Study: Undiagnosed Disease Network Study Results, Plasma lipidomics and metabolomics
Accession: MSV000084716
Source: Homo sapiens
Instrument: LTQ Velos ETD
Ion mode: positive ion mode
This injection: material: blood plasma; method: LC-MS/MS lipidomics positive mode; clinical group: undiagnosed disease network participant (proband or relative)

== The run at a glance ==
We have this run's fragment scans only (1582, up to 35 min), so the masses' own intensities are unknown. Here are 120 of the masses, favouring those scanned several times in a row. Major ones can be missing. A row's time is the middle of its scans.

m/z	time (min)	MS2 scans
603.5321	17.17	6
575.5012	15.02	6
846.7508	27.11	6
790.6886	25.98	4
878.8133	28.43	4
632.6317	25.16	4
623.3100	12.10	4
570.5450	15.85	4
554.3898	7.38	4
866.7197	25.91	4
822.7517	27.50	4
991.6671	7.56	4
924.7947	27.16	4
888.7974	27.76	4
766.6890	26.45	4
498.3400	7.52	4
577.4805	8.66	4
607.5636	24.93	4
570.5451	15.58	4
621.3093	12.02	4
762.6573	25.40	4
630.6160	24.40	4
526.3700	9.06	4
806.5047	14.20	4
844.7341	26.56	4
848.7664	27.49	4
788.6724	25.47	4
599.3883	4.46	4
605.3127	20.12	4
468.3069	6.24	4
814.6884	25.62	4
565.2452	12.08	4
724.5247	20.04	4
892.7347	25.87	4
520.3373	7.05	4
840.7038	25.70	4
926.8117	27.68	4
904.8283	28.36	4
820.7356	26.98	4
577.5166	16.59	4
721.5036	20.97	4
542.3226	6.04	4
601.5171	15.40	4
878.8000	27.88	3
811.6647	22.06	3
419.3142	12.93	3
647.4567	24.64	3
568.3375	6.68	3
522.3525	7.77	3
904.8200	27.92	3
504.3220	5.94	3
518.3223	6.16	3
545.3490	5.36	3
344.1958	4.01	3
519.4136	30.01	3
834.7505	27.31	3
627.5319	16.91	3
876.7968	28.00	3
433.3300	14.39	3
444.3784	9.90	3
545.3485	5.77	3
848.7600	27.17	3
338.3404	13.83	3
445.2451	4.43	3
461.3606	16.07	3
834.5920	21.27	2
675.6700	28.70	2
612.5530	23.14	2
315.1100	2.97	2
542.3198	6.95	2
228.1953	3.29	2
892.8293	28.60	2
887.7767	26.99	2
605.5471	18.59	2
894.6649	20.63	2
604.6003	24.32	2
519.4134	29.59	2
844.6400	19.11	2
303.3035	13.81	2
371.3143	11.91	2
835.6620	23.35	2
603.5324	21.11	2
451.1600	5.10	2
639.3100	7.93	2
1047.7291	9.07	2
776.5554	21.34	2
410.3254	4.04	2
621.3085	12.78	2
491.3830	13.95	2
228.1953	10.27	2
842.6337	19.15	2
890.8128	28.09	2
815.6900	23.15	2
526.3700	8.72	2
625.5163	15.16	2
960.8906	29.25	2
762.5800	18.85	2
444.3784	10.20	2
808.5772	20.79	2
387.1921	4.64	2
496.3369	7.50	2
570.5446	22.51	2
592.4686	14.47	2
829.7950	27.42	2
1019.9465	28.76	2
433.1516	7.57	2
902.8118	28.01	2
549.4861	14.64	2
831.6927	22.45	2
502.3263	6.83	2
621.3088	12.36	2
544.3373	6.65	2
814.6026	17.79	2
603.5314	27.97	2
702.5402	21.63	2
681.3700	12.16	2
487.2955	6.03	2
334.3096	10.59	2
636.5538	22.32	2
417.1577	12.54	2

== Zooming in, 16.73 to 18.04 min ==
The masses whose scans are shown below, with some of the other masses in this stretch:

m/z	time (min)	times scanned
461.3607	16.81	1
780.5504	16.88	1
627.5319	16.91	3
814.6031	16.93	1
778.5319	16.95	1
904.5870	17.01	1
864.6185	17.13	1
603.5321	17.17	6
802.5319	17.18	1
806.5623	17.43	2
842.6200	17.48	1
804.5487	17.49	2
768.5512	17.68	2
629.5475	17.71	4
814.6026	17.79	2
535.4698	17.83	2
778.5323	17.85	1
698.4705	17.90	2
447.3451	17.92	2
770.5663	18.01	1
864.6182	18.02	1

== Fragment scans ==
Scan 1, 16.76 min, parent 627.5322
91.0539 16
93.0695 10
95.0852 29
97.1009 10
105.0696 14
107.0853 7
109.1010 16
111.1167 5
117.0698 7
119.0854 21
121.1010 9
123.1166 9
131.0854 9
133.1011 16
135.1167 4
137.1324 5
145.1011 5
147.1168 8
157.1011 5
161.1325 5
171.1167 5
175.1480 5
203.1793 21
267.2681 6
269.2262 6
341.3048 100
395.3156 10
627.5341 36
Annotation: Ion formula probably C41H71O4+.
Assigned peaks:
- 91.0539 = C7H7+
- 93.0695 = C7H9+
- 95.0852 = C7H11+
- 97.1009 = C7H13+
- 105.0696 = C8H9+
- 107.0853 = C8H11+
- 109.1010 = C8H13+
- 111.1167 = C8H15+
- 117.0698 = C9H9+
- 119.0854 = C9H11+
- 121.1010 = C9H13+
- 123.1166 = C9H15+
- 131.0854 = C10H11+
- 133.1011 = C10H13+
- 135.1167 = C10H15+
- 137.1324 = C10H17+
- 145.1011 = C11H13+
- 147.1168 = C11H15+
- 157.1011 = C12H13+
- 161.1325 = C12H17+
- 171.1167 = C13H15+
- 175.1480 = C13H19+
- 203.1793 = C15H23+
- 267.2681 = C18H35O+
- 269.2262 = C20H29+
- 341.3048 = C21H41O3+
- 395.3156 = C24H43O4+
- 627.5341 = C41H71O4+ precursor

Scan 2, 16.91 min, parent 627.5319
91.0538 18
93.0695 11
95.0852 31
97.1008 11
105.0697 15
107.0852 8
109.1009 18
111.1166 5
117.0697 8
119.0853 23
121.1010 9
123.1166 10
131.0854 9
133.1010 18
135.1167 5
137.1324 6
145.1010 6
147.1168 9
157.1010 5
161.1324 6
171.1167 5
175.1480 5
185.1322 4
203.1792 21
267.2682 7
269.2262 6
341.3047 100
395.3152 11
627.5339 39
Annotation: Ion formula probably C41H71O4+.
Assigned peaks:
- 91.0538 = C7H7+
- 93.0695 = C7H9+
- 95.0852 = C7H11+
- 97.1008 = C7H13+
- 105.0697 = C8H9+
- 107.0852 = C8H11+
- 109.1009 = C8H13+
- 111.1166 = C8H15+
- 117.0697 = C9H9+
- 119.0853 = C9H11+
- 121.1010 = C9H13+
- 123.1166 = C9H15+
- 131.0854 = C10H11+
- 133.1010 = C10H13+
- 135.1167 = C10H15+
- 137.1324 = C10H17+
- 145.1010 = C11H13+
- 147.1168 = C11H15+
- 157.1010 = C12H13+
- 161.1324 = C12H17+
- 171.1167 = C13H15+
- 175.1480 = C13H19+
- 185.1322 = C14H17+
- 203.1792 = C15H23+
- 267.2682 = C18H35O+
- 269.2262 = C20H29+
- 341.3047 = C21H41O3+
- 395.3152 = C24H43O4+
- 627.5339 = C41H71O4+ precursor

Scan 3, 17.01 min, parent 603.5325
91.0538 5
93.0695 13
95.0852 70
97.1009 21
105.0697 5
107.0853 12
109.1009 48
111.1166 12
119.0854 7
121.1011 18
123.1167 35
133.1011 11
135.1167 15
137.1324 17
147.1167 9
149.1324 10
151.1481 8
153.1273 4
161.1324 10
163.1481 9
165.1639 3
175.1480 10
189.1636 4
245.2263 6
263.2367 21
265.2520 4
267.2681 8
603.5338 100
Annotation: C39H71O4+; most likely C39H72O5 as [M+H-H2O]+. No structure assigned. Estimated probability 0.92. Likely class: Glycerolipids.
Assigned peaks:
- 91.0538 = C7H7+
- 93.0695 = C7H9+
- 95.0852 = C7H11+
- 97.1009 = C7H13+
- 105.0697 = C8H9+
- 107.0853 = C8H11+
- 109.1009 = C8H13+
- 111.1166 = C8H15+
- 119.0854 = C9H11+
- 121.1011 = C9H13+
- 123.1167 = C9H15+
- 133.1011 = C10H13+
- 135.1167 = C10H15+
- 137.1324 = C10H17+
- 147.1167 = C11H15+
- 149.1324 = C11H17+
- 151.1481 = C11H19+
- 153.1273 = C10H17O+
- 161.1324 = C12H17+
- 163.1481 = C12H19+
- 165.1639 = C12H21+
- 175.1480 = C13H19+
- 189.1636 = C14H21+
- 245.2263 = C18H29+
- 263.2367 = C18H31O+
- 265.2520 = C18H33O+
- 267.2681 = C18H35O+
- 603.5338 = C39H71O4+ precursor

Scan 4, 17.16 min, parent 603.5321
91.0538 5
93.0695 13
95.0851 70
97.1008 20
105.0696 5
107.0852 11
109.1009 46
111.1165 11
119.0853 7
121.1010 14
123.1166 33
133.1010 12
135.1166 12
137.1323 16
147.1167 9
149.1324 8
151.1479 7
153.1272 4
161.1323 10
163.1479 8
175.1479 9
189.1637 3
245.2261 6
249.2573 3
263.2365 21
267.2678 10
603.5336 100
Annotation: C39H71O4+; most likely C39H72O5 as [M+H-H2O]+. No structure assigned. Estimated probability 0.92. Likely class: Glycerolipids.
Assigned peaks:
- 91.0538 = C7H7+
- 93.0695 = C7H9+
- 95.0851 = C7H11+
- 97.1008 = C7H13+
- 105.0696 = C8H9+
- 107.0852 = C8H11+
- 109.1009 = C8H13+
- 111.1165 = C8H15+
- 119.0853 = C9H11+
- 121.1010 = C9H13+
- 123.1166 = C9H15+
- 133.1010 = C10H13+
- 135.1166 = C10H15+
- 137.1323 = C10H17+
- 147.1167 = C11H15+
- 149.1324 = C11H17+
- 151.1479 = C11H19+
- 153.1272 = C10H17O+
- 161.1323 = C12H17+
- 163.1479 = C12H19+
- 175.1479 = C13H19+
- 189.1637 = C14H21+
- 245.2261 = C18H29+
- 249.2573 = C18H33+
- 263.2365 = C18H31O+
- 267.2678 = C18H35O+
- 603.5336 = C39H71O4+ precursor

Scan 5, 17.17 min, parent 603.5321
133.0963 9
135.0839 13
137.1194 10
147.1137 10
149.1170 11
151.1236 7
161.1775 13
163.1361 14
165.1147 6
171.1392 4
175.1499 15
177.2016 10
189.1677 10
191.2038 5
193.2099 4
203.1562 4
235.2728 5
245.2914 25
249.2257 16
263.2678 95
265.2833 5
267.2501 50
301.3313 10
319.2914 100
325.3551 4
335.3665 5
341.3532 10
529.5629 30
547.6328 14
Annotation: Ion formula probably C39H71O4+. Much of the strong signal is not assigned to this ion.

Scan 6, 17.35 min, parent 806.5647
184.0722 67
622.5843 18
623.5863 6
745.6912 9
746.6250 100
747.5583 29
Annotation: phosphatidylcholine; PC 38:6; C46H80NO8P; [M+H]+.
Assigned peaks:
- 184.0722 = C5H15NO4P+
- 747.5583 = C44H78NO6P+•

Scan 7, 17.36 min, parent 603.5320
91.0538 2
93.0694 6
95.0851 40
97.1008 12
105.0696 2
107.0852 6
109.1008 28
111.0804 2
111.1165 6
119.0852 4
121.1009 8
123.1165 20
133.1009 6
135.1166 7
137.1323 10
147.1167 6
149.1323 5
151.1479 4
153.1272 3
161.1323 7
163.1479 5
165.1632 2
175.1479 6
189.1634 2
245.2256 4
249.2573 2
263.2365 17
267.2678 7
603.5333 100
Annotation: C39H71O4+; most likely C39H72O5 as [M+H-H2O]+. No structure assigned. Estimated probability 0.92.
Assigned peaks:
- 91.0538 = C7H7+
- 93.0694 = C7H9+
- 95.0851 = C7H11+
- 97.1008 = C7H13+
- 105.0696 = C8H9+
- 107.0852 = C8H11+
- 109.1008 = C8H13+
- 111.0804 = C7H11O+
- 111.1165 = C8H15+
- 119.0852 = C9H11+
- 121.1009 = C9H13+
- 123.1165 = C9H15+
- 133.1009 = C10H13+
- 135.1166 = C10H15+
- 137.1323 = C10H17+
- 147.1167 = C11H15+
- 149.1323 = C11H17+
- 151.1479 = C11H19+
- 153.1272 = C10H17O+
- 161.1323 = C12H17+
- 163.1479 = C12H19+
- 165.1632 = C12H21+
- 175.1479 = C13H19+
- 189.1634 = C14H21+
- 245.2256 = C18H29+
- 249.2573 = C18H33+
- 263.2365 = C18H31O+
- 267.2678 = C18H35O+
- 603.5333 = C39H71O4+ precursor

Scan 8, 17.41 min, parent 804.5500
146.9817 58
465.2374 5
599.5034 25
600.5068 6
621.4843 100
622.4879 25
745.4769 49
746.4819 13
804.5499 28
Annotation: C44H80NNaO8P+; most likely C44H80NO8P as [M+Na]+. No structure assigned. Estimated probability 0.92. Likely class: Glycerophospholipids.
Assigned peaks:
- 146.9817 = C2H5NaO4P+
- 599.5034 = C39H67O4+
- 745.4769 = C41H71NaO8P+ (loss of C3H9N)
- 804.5499 = C44H80NNaO8P+ precursor

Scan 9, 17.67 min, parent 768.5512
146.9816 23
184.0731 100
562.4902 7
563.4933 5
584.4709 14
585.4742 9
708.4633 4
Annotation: Ion formula probably C43H79NO8P+.
Assigned peaks:
- 184.0731 = C5H15NO4P+

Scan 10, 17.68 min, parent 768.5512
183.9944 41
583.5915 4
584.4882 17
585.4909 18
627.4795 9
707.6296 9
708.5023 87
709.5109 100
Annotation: The ion is C43H79NO8P+. This scan alone may not settle the call.

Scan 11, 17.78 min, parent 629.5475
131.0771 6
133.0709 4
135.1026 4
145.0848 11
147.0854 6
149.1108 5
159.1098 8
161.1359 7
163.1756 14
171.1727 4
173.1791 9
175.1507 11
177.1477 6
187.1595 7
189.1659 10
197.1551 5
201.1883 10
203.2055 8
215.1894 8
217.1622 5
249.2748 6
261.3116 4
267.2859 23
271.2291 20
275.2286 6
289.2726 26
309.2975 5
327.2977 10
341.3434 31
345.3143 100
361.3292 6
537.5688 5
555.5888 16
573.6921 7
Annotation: Ion formula probably C41H73O4+. Estimated probability 0.89.
Assigned peaks:
- 145.0848 = C7H13O3+
- 177.1477 = C9H21O3+
- 289.2726 = C17H37O3+
- 345.3143 = C24H41O+
- 361.3292 = C21H45O4+

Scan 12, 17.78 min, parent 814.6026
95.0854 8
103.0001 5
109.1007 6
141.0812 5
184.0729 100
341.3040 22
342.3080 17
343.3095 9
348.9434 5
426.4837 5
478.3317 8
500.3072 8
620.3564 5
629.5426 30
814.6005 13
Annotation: Low-mass fragments fit 109.1007 C8H13+, 95.0854 C7H11+.

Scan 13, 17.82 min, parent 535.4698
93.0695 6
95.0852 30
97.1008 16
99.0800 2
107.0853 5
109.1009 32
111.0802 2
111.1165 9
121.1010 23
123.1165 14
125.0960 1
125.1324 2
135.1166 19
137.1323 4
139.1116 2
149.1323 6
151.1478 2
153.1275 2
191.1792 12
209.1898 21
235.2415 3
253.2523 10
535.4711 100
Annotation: The ion is C34H63O4+. Estimated probability 0.95.
Assigned peaks:
- 93.0695 = C7H9+
- 95.0852 = C7H11+
- 97.1008 = C7H13+
- 99.0800 = C6H11O+
- 107.0853 = C8H11+
- 109.1009 = C8H13+
- 111.0802 = C7H11O+
- 111.1165 = C8H15+
- 121.1010 = C9H13+
- 123.1165 = C9H15+
- 125.0960 = C8H13O+
- 125.1324 = C9H17+
- 135.1166 = C10H15+
- 137.1323 = C10H17+
- 139.1116 = C9H15O+
- 149.1323 = C11H17+
- 151.1478 = C11H19+
- 153.1275 = C10H17O+
- 191.1792 = C14H23+
- 209.1898 = C14H25O+
- 235.2415 = C17H31+
- 253.2523 = C17H33O+
- 535.4711 = C34H63O4+ precursor

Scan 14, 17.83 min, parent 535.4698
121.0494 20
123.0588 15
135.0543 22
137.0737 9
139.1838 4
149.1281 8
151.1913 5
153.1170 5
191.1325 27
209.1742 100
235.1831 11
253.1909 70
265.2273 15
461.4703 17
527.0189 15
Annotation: The ion is C34H63O4+. This scan alone may not settle the call. Much of the strong signal is not assigned to this ion.

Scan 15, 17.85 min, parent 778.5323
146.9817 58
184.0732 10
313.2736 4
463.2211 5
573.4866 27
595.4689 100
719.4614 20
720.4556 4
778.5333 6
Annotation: Ion formula probably C42H78NNaO8P+. Estimated probability 0.51. Likely class: Glycerophospholipids.
Assigned peaks:
- 146.9817 = C2H5NaO4P+
- 313.2736 = C19H37O3+
- 463.2211 = C23H37NaO6P+
- 719.4614 = C39H69NaO8P+ (loss of C3H9N)
- 720.4556 = C38H68NNaO8P+ (loss of C4H10)
- 778.5333 = C42H78NNaO8P+ precursor

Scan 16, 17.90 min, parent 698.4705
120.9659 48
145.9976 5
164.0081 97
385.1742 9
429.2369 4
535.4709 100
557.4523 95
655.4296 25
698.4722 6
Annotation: C36H70NNaO8P+; most likely C36H70NO8P as [M+Na]+. No structure assigned. Estimated probability 0.99. Likely class: Glycerophospholipids.
Assigned peaks:
- 145.9976 = C2H6NNaO3P+
- 164.0081 = C2H8NNaO4P+
- 385.1742 = C17H31NaO6P+
- 429.2369 = C20H39NaO6P+
- 557.4523 = C34H62NaO4+ (loss of C2H8NO4P)
- 655.4296 = C34H65NaO8P+ (loss of C2H5N)
- 698.4722 = C36H70NNaO8P+ precursor

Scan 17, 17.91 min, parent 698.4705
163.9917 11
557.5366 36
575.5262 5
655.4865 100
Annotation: The ion is C36H70NNaO8P+. This scan alone may not settle the call. Much of the strong signal is not assigned to this ion.

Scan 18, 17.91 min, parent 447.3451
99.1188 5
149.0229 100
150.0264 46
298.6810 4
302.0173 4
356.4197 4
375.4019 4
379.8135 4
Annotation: C28H47O4+; most likely C28H46O4 as [M+H]+. No structure assigned. Estimated probability 0.81.
Possible structures for C28H46O4 [M+H]+ (probability):
- Didecyl phthalate, CCCCCCCCCCOC(=O)c1ccccc1C(=O)OCCCCCCCCCC, p=0.07
- bis(2-propylheptyl) benzene-1,2-dicarboxylate, CCCCCC(CCC)COC(=O)c1ccccc1C(=O)OCC(CCC)CCCCC, p=0.06
- not listed, p=0.87
Assigned peaks:
- 149.0229 = C8H5O3+

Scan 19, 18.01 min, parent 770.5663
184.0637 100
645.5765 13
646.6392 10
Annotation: Ion formula probably C43H81NO8P+. This scan alone may not settle the call. Estimated probability 0.89.

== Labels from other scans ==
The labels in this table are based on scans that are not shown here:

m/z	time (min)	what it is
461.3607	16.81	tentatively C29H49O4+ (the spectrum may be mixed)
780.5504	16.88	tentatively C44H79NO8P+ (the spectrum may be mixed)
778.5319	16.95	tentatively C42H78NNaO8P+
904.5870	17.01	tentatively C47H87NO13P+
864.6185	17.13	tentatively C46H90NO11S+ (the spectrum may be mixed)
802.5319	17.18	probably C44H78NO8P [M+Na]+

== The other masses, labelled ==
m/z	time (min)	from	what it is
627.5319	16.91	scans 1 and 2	tentatively C41H71O4+
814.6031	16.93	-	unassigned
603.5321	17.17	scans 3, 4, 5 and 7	probably C39H72O5 [M+H-H2O]+
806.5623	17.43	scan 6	PC 38:6, C46H80NO8P [M+H]+
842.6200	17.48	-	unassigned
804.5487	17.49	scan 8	probably C44H80NO8P [M+Na]+
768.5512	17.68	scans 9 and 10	tentatively C43H79NO8P+
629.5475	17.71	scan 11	tentatively C41H73O4+
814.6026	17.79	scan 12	unassigned
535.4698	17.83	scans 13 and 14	C34H63O4+
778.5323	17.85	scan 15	tentatively C42H78NNaO8P+
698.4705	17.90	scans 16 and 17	probably C36H70NO8P [M+Na]+
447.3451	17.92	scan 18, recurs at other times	probably C28H46O4 [M+H]+ (perhaps background, or a peak's tail)
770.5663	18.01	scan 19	tentatively C43H81NO8P+
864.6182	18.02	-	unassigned